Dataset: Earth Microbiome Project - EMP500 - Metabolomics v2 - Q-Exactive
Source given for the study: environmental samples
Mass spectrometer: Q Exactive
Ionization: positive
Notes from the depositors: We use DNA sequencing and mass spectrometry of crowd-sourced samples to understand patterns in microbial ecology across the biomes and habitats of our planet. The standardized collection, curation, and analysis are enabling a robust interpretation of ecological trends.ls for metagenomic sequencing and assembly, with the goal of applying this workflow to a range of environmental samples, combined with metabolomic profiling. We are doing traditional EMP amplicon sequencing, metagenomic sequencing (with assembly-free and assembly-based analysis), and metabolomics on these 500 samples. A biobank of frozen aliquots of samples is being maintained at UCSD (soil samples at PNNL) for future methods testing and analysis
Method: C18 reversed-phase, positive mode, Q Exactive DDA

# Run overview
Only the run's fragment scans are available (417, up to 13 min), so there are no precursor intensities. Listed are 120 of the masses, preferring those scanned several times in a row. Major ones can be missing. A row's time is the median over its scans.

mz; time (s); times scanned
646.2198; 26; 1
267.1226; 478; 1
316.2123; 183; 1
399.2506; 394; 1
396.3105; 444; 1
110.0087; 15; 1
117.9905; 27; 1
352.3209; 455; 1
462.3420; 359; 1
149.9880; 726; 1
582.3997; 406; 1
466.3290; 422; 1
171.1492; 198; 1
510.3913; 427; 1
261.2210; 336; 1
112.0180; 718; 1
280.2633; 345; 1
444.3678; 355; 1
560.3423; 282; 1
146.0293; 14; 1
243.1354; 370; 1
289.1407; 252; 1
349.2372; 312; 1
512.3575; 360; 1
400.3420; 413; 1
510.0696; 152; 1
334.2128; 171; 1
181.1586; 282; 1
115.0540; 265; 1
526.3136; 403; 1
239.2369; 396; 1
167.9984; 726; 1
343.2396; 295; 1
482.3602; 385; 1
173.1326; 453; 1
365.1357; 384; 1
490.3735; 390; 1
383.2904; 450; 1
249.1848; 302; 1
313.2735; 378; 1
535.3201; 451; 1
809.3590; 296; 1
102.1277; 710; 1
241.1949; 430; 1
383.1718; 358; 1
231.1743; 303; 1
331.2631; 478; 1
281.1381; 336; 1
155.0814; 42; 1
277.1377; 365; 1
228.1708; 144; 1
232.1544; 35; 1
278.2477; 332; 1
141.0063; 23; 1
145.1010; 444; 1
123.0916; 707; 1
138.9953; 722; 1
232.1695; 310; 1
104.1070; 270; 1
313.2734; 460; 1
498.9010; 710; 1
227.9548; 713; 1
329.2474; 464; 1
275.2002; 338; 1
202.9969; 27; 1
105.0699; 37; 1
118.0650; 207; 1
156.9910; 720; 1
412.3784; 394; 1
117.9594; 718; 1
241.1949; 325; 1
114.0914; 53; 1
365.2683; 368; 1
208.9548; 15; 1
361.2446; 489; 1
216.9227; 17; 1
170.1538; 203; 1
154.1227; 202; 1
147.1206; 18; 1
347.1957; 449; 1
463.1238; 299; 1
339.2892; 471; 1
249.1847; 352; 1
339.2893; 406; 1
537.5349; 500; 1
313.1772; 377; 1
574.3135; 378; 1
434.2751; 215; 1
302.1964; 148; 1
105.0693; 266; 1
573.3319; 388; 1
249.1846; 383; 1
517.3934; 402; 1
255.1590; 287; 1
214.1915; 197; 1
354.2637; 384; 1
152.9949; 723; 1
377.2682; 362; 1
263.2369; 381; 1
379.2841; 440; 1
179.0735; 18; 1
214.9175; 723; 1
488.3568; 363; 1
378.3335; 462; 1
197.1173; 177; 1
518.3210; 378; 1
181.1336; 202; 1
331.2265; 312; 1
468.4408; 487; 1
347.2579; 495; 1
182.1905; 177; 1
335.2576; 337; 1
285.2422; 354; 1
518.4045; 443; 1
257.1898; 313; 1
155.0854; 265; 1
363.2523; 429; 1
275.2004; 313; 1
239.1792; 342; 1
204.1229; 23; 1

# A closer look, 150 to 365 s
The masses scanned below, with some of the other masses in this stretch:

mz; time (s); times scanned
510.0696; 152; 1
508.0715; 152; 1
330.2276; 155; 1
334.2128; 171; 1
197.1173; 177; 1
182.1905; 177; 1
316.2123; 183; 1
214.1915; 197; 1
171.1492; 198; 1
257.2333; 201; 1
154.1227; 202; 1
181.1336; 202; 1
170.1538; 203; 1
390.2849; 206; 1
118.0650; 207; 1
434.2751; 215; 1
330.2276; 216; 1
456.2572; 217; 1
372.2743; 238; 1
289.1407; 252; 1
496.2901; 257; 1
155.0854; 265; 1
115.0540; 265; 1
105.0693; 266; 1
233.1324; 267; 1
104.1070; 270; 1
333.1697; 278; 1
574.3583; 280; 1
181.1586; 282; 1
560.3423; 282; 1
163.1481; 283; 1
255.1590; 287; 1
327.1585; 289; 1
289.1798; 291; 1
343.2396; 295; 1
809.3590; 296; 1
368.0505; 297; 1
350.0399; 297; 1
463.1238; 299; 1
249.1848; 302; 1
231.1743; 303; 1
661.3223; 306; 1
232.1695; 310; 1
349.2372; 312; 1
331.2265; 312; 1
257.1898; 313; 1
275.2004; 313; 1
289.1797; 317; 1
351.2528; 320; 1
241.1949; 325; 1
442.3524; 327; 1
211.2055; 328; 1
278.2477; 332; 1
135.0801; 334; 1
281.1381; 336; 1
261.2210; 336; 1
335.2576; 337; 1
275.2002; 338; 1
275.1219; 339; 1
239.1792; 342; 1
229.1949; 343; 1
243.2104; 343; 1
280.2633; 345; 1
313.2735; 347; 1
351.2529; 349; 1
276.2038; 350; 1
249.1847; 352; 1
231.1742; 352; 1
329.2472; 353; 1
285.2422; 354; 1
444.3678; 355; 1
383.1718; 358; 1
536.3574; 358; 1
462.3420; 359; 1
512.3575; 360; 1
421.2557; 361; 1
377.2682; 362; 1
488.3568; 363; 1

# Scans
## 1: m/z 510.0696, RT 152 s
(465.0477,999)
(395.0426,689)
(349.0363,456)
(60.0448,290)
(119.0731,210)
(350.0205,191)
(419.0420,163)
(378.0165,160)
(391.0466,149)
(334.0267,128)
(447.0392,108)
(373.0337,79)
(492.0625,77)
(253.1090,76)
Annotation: Precursor loses CH3NO to 465.0477. Low-mass fragments fit 60.0448 C2H6NO+.

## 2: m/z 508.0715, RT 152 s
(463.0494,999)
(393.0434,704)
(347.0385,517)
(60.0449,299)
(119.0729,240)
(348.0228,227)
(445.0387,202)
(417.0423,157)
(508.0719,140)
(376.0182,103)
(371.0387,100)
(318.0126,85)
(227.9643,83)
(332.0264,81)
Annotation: Precursor loses CH3NO to 463.0494.

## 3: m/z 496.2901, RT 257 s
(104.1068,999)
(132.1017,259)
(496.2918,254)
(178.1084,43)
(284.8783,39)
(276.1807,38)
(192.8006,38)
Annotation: Ion formula probably C26H42NO8+. This ion alone may not settle the call.
Peak assignments: 496.2918 precursor | 132.1017 C6H14NO2+ | 104.1068 C5H14NO+

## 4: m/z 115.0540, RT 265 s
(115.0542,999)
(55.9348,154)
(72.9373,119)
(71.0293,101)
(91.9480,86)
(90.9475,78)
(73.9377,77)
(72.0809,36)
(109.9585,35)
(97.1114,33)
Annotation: Reads as inorganic or metal-containing ion. This scan alone may not settle the call.

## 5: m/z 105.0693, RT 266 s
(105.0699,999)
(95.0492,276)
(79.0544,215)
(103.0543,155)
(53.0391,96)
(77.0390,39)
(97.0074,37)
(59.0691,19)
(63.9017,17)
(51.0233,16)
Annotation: Composition C8H9+; not identified further.

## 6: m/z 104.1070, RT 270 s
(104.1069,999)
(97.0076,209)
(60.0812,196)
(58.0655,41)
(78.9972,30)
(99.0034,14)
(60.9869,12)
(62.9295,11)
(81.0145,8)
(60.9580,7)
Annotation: Composition C5H14NO+; not identified further.

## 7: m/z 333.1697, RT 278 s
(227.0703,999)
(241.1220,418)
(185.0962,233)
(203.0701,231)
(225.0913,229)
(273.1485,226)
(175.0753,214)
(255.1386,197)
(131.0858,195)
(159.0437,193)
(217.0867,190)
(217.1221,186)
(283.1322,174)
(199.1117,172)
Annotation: Composition C19H25O5+; not identified further.
Peak assignments: 283.1322 C18H19O3+ | 273.1485 C17H21O3+ | 255.1386 C17H19O2+ | 241.1220 C16H17O2+ | 217.1221 C14H17O2+ | 217.0867 C13H13O3+ | 203.0701 C12H11O3+ | 199.1117 C14H15O+ | 185.0962 C13H13O+ | 175.0753 C11H11O2+ | 159.0437 C10H7O2+ | 131.0858 C10H11+

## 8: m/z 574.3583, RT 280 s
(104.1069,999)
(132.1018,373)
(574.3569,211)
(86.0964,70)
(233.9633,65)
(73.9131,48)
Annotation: Formula candidates: C29H52NO10+, score 0.61. If C29H52NO10+: peaks explained: 132.1018 C6H14NO2+, 104.1069 C5H14NO+, 86.0964 C5H12N+.

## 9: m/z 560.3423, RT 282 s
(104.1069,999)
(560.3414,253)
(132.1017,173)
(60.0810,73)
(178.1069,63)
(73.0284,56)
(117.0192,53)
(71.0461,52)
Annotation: Formula candidates: C28H50NO10+, score 0.82. If C28H50NO10+: fragment formulas: 178.1069 C7H16NO4+, 73.0284 C3H5O2+.

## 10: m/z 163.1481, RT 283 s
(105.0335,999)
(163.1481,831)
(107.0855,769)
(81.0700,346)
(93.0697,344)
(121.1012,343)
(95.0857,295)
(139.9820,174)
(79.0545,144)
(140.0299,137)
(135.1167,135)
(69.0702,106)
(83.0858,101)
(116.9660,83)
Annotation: Composition C12H19+; not identified further.
Peak assignments: 163.1481 precursor | 135.1167 C10H15+ | 121.1012 C9H13+ | 107.0855 C8H11+ | 95.0857 C7H11+ | 93.0697 C7H9+ | 83.0858 C6H11+ | 81.0700 C6H9+ | 79.0545 C6H7+ | 69.0702 C5H9+

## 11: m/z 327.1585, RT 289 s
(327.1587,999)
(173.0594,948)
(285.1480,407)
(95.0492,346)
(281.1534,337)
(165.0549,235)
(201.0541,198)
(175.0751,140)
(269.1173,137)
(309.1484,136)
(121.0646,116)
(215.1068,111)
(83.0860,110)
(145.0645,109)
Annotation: Ion formula probably C20H23O4+. This scan alone may not settle the call.
Peak assignments: 327.1587 precursor | 309.1484 C20H21O3+ | 285.1480 C18H21O3+ | 281.1534 C19H21O2+ | 269.1173 C17H17O3+ | 215.1068 C14H15O2+ | 201.0541 C12H9O3+ | 175.0751 C11H11O2+ | 173.0594 C11H9O2+ | 165.0549 C9H9O3+ | 145.0645 C10H9O+ | 121.0646 C8H9O+ | 95.0492 C6H7O+ | 83.0860 C6H11+

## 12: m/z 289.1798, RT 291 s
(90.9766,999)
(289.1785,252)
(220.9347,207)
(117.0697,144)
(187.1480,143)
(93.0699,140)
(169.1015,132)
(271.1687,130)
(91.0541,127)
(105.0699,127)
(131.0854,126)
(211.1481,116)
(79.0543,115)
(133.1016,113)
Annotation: Composition C18H25O3+; not identified further.
Peak assignments: 289.1785 precursor | 271.1687 C18H23O2+ | 211.1481 C16H19+ | 187.1480 C14H19+ | 169.1015 C13H13+ | 133.1016 C10H13+ | 131.0854 C10H11+ | 117.0697 C9H9+ | 105.0699 C8H9+ | 93.0699 C7H9+ | 91.0541 C7H7+ | 79.0543 C6H7+
Candidates, with the chance of each: CCC=CCC(O)C=CC1C=CC(=O)C1CCCCC(=O)O as [M+H-H2O]+, p=0.08 | CCC1OC(=O)CCCCC=CCC#CC2C1CC1OC12 as [M+H]+, p=0.03 | other, p=0.89

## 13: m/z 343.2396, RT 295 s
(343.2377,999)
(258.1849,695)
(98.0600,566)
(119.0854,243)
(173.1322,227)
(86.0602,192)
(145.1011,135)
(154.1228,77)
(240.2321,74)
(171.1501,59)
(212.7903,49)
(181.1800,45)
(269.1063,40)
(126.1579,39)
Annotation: Low-mass fragments fit 173.1322 C13H17+, 154.1228 C9H16NO+, 145.1011 C11H13+, 119.0854 C9H11+, 98.0600 C5H8NO+, 86.0602 C4H8NO+.

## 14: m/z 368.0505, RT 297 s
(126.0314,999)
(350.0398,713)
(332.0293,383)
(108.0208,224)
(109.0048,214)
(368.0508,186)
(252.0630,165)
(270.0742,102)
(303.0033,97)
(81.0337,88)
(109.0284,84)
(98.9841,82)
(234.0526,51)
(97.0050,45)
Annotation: Formula candidates: C10H20KNO9P+, score 0.76. If right, neutral C10H20NO9P, [M+K]+. If C10H20KNO9P+: assigned ions: 350.0398 C10H18KNO8P+, 332.0293 C10H16KNO7P+, 303.0033 C9H13KO7P+, 252.0630 C8H15NO6P+, 234.0526 C8H13NO5P+, 109.0284 C6H5O2+, 81.0337 C5H5O+. Precursor loses H2O to 350.0398, 2 H2O to 332.0293, H3PO4 to 270.0742.

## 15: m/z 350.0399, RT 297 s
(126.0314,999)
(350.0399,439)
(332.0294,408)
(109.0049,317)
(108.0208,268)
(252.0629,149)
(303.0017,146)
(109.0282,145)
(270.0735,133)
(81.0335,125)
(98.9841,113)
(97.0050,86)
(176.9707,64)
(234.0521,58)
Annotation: Formula candidates: C14H14ClNNaO6+, score 0.54. If right, neutral C14H14ClNO6, [M+Na]+. If C14H14ClNNaO6+: peaks explained: 332.0294 C14H12ClNNaO5+, 270.0735 C13H13NNaO4+, 252.0629 C13H11NNaO3+, 176.9707 C7H3ClNaO2+, 109.0282 C6H5O2+, 108.0208 C3H7ClNO+, 81.0335 C5H5O+. Precursor loses H2O to 332.0294.

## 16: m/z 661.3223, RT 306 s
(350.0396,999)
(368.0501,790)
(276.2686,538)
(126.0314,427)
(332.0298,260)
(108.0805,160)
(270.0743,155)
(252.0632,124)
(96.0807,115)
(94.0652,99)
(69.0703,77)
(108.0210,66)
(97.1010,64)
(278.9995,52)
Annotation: Low-mass fragments fit 108.0805 C7H10N+, 97.1010 C7H13+, 96.0807 C6H10N+, 94.0652 C6H8N+, 69.0703 C5H9+.

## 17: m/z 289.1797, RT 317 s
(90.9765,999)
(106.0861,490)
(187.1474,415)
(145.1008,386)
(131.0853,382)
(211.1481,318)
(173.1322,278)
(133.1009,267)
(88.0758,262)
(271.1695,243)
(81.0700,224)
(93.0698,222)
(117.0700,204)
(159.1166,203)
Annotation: Composition C18H25O3+; not identified further.
Peak assignments: 271.1695 C18H23O2+ | 211.1481 C16H19+ | 187.1474 C14H19+ | 173.1322 C13H17+ | 159.1166 C12H15+ | 145.1008 C11H13+ | 133.1009 C10H13+ | 131.0853 C10H11+ | 117.0700 C9H9+ | 93.0698 C7H9+ | 81.0700 C6H9+

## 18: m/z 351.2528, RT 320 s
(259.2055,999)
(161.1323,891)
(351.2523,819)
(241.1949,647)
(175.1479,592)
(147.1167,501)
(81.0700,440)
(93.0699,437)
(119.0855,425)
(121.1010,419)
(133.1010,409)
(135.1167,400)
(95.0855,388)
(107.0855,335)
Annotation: Likely the lipid MG 18:4 (C21H34O4, [M+H]+).
Peak assignments: 351.2523 precursor | 259.2055 C18H27O+ | 241.1949 C18H25+ | 175.1479 C13H19+ | 161.1323 C12H17+ | 147.1167 C11H15+ | 135.1167 C10H15+ | 133.1010 C10H13+ | 121.1010 C9H13+ | 119.0855 C9H11+ | 107.0855 C8H11+ | 95.0855 C7H11+ | 93.0699 C7H9+ | 81.0700 C6H9+

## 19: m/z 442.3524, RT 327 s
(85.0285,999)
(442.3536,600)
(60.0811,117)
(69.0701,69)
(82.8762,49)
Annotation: Likely the lipid CAR 18:1;O (C25H47NO5, [M+H]+).
Peak assignments: 442.3536 precursor | 85.0285 C4H5O2+ | 69.0701 C5H9+ | 60.0811 C3H10N+

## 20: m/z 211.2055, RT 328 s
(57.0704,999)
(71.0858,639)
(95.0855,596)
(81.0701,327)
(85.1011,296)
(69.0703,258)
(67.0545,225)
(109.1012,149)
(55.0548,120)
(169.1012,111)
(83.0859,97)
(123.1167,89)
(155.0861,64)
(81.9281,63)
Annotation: [M+H-H2O]+ of C14H28O2; a weak lead is Myristic acid, CCCCCCCCCCCCCC(=O)O or something close to it.
Peak assignments: 123.1167 C9H15+ | 109.1012 C8H13+ | 95.0855 C7H11+ | 85.1011 C6H13+ | 83.0859 C6H11+ | 81.0701 C6H9+ | 71.0858 C5H11+ | 69.0703 C5H9+ | 67.0545 C5H7+ | 57.0704 C4H9+ | 55.0548 C4H7+
Candidates for C14H28O2 [M+H-H2O]+, with the chance of each: Myristic acid, CCCCCCCCCCCCCC(=O)O, p=0.34 | 2-hydroxytetradecan-5-one, CCCCCCCCCC(=O)CCC(C)O, p=0.08 | 1-hydroxytetradecan-4-one, CCCCCCCCCCC(=O)CCCO, p=0.05 | other, p=0.53

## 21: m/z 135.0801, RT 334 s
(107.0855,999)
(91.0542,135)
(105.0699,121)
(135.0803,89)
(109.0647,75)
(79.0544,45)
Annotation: C9H11O+; most likely C9H10O as [M+H]+. No structure assigned. Likely class: Benzene and substituted derivatives.
Peak assignments: 135.0803 precursor | 109.0647 C7H9O+ | 107.0855 C8H11+ | 105.0699 C8H9+ | 91.0542 C7H7+ | 79.0544 C6H7+
Candidates for C9H10O [M+H]+, with the chance of each: 3,4-Dimethylbenzaldehyde, Cc1ccc(C=O)cc1C, p=0.15 | 2,4-Dimethylbenzaldehyde, Cc1ccc(C=O)c(C)c1, p=0.07 | 3,5-Dimethylbenzaldehyde, Cc1cc(C)cc(C=O)c1, p=0.04 | other, p=0.74

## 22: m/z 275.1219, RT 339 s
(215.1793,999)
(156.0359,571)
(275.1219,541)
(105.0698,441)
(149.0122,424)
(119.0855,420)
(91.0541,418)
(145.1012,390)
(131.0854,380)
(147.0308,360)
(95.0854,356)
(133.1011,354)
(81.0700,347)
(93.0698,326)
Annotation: Low-mass fragments fit 145.1012 C11H13+, 133.1011 C10H13+, 131.0854 C10H11+, 119.0855 C9H11+, 105.0698 C8H9+, 95.0854 C7H11+, 93.0698 C7H9+, 91.0541 C7H7+, 81.0700 C6H9+.

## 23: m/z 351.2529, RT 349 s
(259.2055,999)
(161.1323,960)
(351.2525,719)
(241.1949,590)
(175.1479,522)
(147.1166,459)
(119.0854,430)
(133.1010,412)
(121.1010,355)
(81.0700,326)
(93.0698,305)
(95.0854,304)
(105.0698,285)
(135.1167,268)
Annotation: Likely the lipid MG 18:4 (C21H34O4, [M+H]+).
Peak assignments: 351.2525 precursor | 259.2055 C18H27O+ | 241.1949 C18H25+ | 175.1479 C13H19+ | 161.1323 C12H17+ | 147.1166 C11H15+ | 135.1167 C10H15+ | 133.1010 C10H13+ | 121.1010 C9H13+ | 119.0854 C9H11+ | 105.0698 C8H9+ | 95.0854 C7H11+ | 93.0698 C7H9+ | 81.0700 C6H9+

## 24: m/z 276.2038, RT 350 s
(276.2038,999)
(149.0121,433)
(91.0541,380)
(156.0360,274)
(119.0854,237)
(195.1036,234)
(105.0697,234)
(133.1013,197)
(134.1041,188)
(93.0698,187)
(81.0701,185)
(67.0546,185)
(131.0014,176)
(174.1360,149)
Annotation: Composition C18H27O2+; not identified further. The selected precursor is its M+1 isotope peak.

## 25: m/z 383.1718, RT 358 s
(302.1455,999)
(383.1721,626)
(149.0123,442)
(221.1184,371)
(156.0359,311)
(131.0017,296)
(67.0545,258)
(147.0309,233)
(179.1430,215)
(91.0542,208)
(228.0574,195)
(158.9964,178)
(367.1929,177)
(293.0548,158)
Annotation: Precursor loses C6H10O5 to 221.1184. Low-mass fragments fit 91.0542 C7H7+, 67.0545 C5H7+.

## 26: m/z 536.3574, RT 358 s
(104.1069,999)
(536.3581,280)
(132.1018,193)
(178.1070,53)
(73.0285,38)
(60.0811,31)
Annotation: [M+H]+ of C30H49NO7; a weak lead is LDGCC 20:5, CCC=CCC=CCC=CCC=CCC=CCCCC(=O)OCC(O)COC(OCC[N+](C)(C)C)C(=O)[O-] or something close to it. This scan alone may not settle the call.
Peak assignments: 536.3581 precursor | 178.1070 C7H16NO4+ | 132.1018 C6H14NO2+ | 104.1069 C5H14NO+

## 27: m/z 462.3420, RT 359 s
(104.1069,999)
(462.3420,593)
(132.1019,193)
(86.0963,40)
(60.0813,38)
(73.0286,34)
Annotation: [M+H]+ of C24H47NO7; a weak lead is LDGCC 14:0, CCCCCCCCCCCCCC(=O)OCC(O)COC(OCC[N+](C)(C)C)C(=O)[O-] or something close to it.
Peak assignments: 462.3420 precursor | 132.1019 C6H14NO2+ | 104.1069 C5H14NO+ | 86.0963 C5H12N+

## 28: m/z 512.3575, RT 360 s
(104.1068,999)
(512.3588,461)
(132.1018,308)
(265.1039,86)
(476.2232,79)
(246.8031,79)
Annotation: Likely LDGCC 18:3, CCC=CCC=CCC=CCCCCCCCC(=O)OCC(O)COC(OCC[N+](C)(C)C)C(=O)[O-] or a close isomer (C28H49NO7, [M+H]+).
Peak assignments: 512.3588 precursor | 132.1018 C6H14NO2+ | 104.1068 C5H14NO+
Candidates for C28H49NO7 [M+H]+, with the chance of each: LDGCC 18:3, CCC=CCC=CCC=CCCCCCCCC(=O)OCC(O)COC(OCC[N+](C)(C)C)C(=O)[O-], p=0.46 | other, p=0.54

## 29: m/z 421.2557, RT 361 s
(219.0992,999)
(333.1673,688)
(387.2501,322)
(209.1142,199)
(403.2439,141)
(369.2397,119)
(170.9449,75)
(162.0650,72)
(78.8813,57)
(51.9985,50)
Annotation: Tentatively the lipid FA 21:3;O4 methyl ester (C22H38O6, [M+Na]+).
Peak assignments: 333.1673 C17H26NaO5+ | 219.0992 C11H16NaO3+ | 209.1142 C10H18NaO3+

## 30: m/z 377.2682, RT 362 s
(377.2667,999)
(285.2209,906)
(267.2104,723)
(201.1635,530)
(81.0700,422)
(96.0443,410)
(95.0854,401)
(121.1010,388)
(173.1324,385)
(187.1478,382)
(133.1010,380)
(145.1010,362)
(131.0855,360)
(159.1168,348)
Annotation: Likely the lipid MG 20:5 (C23H36O4, [M+H]+).
Peak assignments: 377.2667 precursor | 285.2209 C20H29O+ | 267.2104 C20H27+ | 201.1635 C15H21+ | 187.1478 C14H19+ | 173.1324 C13H17+ | 159.1168 C12H15+ | 145.1010 C11H13+ | 133.1010 C10H13+ | 131.0855 C10H11+ | 121.1010 C9H13+ | 95.0854 C7H11+ | 81.0700 C6H9+

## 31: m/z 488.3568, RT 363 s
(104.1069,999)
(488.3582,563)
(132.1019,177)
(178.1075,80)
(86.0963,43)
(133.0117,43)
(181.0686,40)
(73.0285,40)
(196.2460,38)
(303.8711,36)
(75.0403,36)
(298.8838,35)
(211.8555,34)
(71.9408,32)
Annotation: Likely CCCCCCC=CCCCCCCCC(=O)OCC(O)COC(OCC[N+](C)(C)C)C(=O)[O-] or a close isomer (C26H49NO7, [M+H]+).
Peak assignments: 488.3582 precursor | 178.1075 C7H16NO4+ | 132.1019 C6H14NO2+ | 104.1069 C5H14NO+ | 86.0963 C5H12N+

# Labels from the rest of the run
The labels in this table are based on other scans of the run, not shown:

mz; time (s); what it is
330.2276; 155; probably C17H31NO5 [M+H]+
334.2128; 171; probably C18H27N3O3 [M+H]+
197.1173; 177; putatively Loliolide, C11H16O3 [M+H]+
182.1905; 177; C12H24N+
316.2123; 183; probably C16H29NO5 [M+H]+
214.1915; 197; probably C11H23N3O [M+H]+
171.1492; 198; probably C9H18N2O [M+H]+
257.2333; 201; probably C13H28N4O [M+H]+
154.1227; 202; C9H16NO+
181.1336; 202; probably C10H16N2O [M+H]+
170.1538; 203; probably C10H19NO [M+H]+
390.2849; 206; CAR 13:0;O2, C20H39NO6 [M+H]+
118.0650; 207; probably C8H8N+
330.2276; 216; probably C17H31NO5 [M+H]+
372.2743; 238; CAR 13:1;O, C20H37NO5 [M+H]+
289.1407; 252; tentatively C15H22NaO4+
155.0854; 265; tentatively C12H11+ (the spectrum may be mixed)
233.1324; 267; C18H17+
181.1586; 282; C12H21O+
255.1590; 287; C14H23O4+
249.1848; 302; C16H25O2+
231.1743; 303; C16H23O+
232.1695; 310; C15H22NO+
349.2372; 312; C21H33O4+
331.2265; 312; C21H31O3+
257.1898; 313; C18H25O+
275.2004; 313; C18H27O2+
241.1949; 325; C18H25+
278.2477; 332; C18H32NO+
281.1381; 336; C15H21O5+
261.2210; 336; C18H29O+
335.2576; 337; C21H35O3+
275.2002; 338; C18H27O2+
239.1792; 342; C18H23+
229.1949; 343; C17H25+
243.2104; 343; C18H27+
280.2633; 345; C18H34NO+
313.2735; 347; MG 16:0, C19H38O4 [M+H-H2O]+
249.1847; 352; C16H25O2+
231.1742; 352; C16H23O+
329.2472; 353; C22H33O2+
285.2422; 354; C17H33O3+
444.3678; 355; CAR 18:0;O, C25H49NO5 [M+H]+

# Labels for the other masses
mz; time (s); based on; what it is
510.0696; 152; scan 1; unassigned
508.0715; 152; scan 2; unassigned
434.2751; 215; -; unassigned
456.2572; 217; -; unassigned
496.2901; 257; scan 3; tentatively C26H42NO8+
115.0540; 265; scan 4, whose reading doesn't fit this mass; unassigned
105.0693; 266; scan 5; probably C8H9+
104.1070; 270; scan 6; probably C5H14NO+
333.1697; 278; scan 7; C19H25O5+
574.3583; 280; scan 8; unassigned
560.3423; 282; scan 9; unassigned
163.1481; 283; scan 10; C12H19+
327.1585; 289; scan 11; tentatively C20H23O4+
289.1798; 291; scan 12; C18H25O3+
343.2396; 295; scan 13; unassigned
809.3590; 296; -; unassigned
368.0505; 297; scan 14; unassigned
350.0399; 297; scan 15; unassigned
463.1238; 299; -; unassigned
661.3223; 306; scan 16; unassigned
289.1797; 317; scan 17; C18H25O3+
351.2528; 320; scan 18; likely MG 18:4, C21H34O4 [M+H]+
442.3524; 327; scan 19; likely CAR 18:1;O, C25H47NO5 [M+H]+
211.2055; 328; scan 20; tentatively Myristic acid or an isomer, C14H28O2 [M+H-H2O]+
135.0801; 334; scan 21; probably C9H10O [M+H]+
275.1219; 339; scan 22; unassigned
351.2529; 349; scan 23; likely MG 18:4, C21H34O4 [M+H]+
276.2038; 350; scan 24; perhaps an isotope peak of C18H27O2+
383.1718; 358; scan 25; unassigned
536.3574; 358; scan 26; tentatively LDGCC 20:5 or an isomer, C30H49NO7 [M+H]+
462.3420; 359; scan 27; tentatively LDGCC 14:0 or an isomer, C24H47NO7 [M+H]+
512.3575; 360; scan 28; likely LDGCC 18:3 or an isomer, C28H49NO7 [M+H]+
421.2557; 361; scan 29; tentatively FA 21:3;O4 methyl ester, C22H38O6 [M+Na]+
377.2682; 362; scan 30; likely MG 20:5, C23H36O4 [M+H]+
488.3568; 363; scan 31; likely CCCCCCC=CCCCCCCCC(=O)OCC(O)COC(OCC[N+](C)(C)C)C(=O)[O-] or an isomer, C26H49NO7 [M+H]+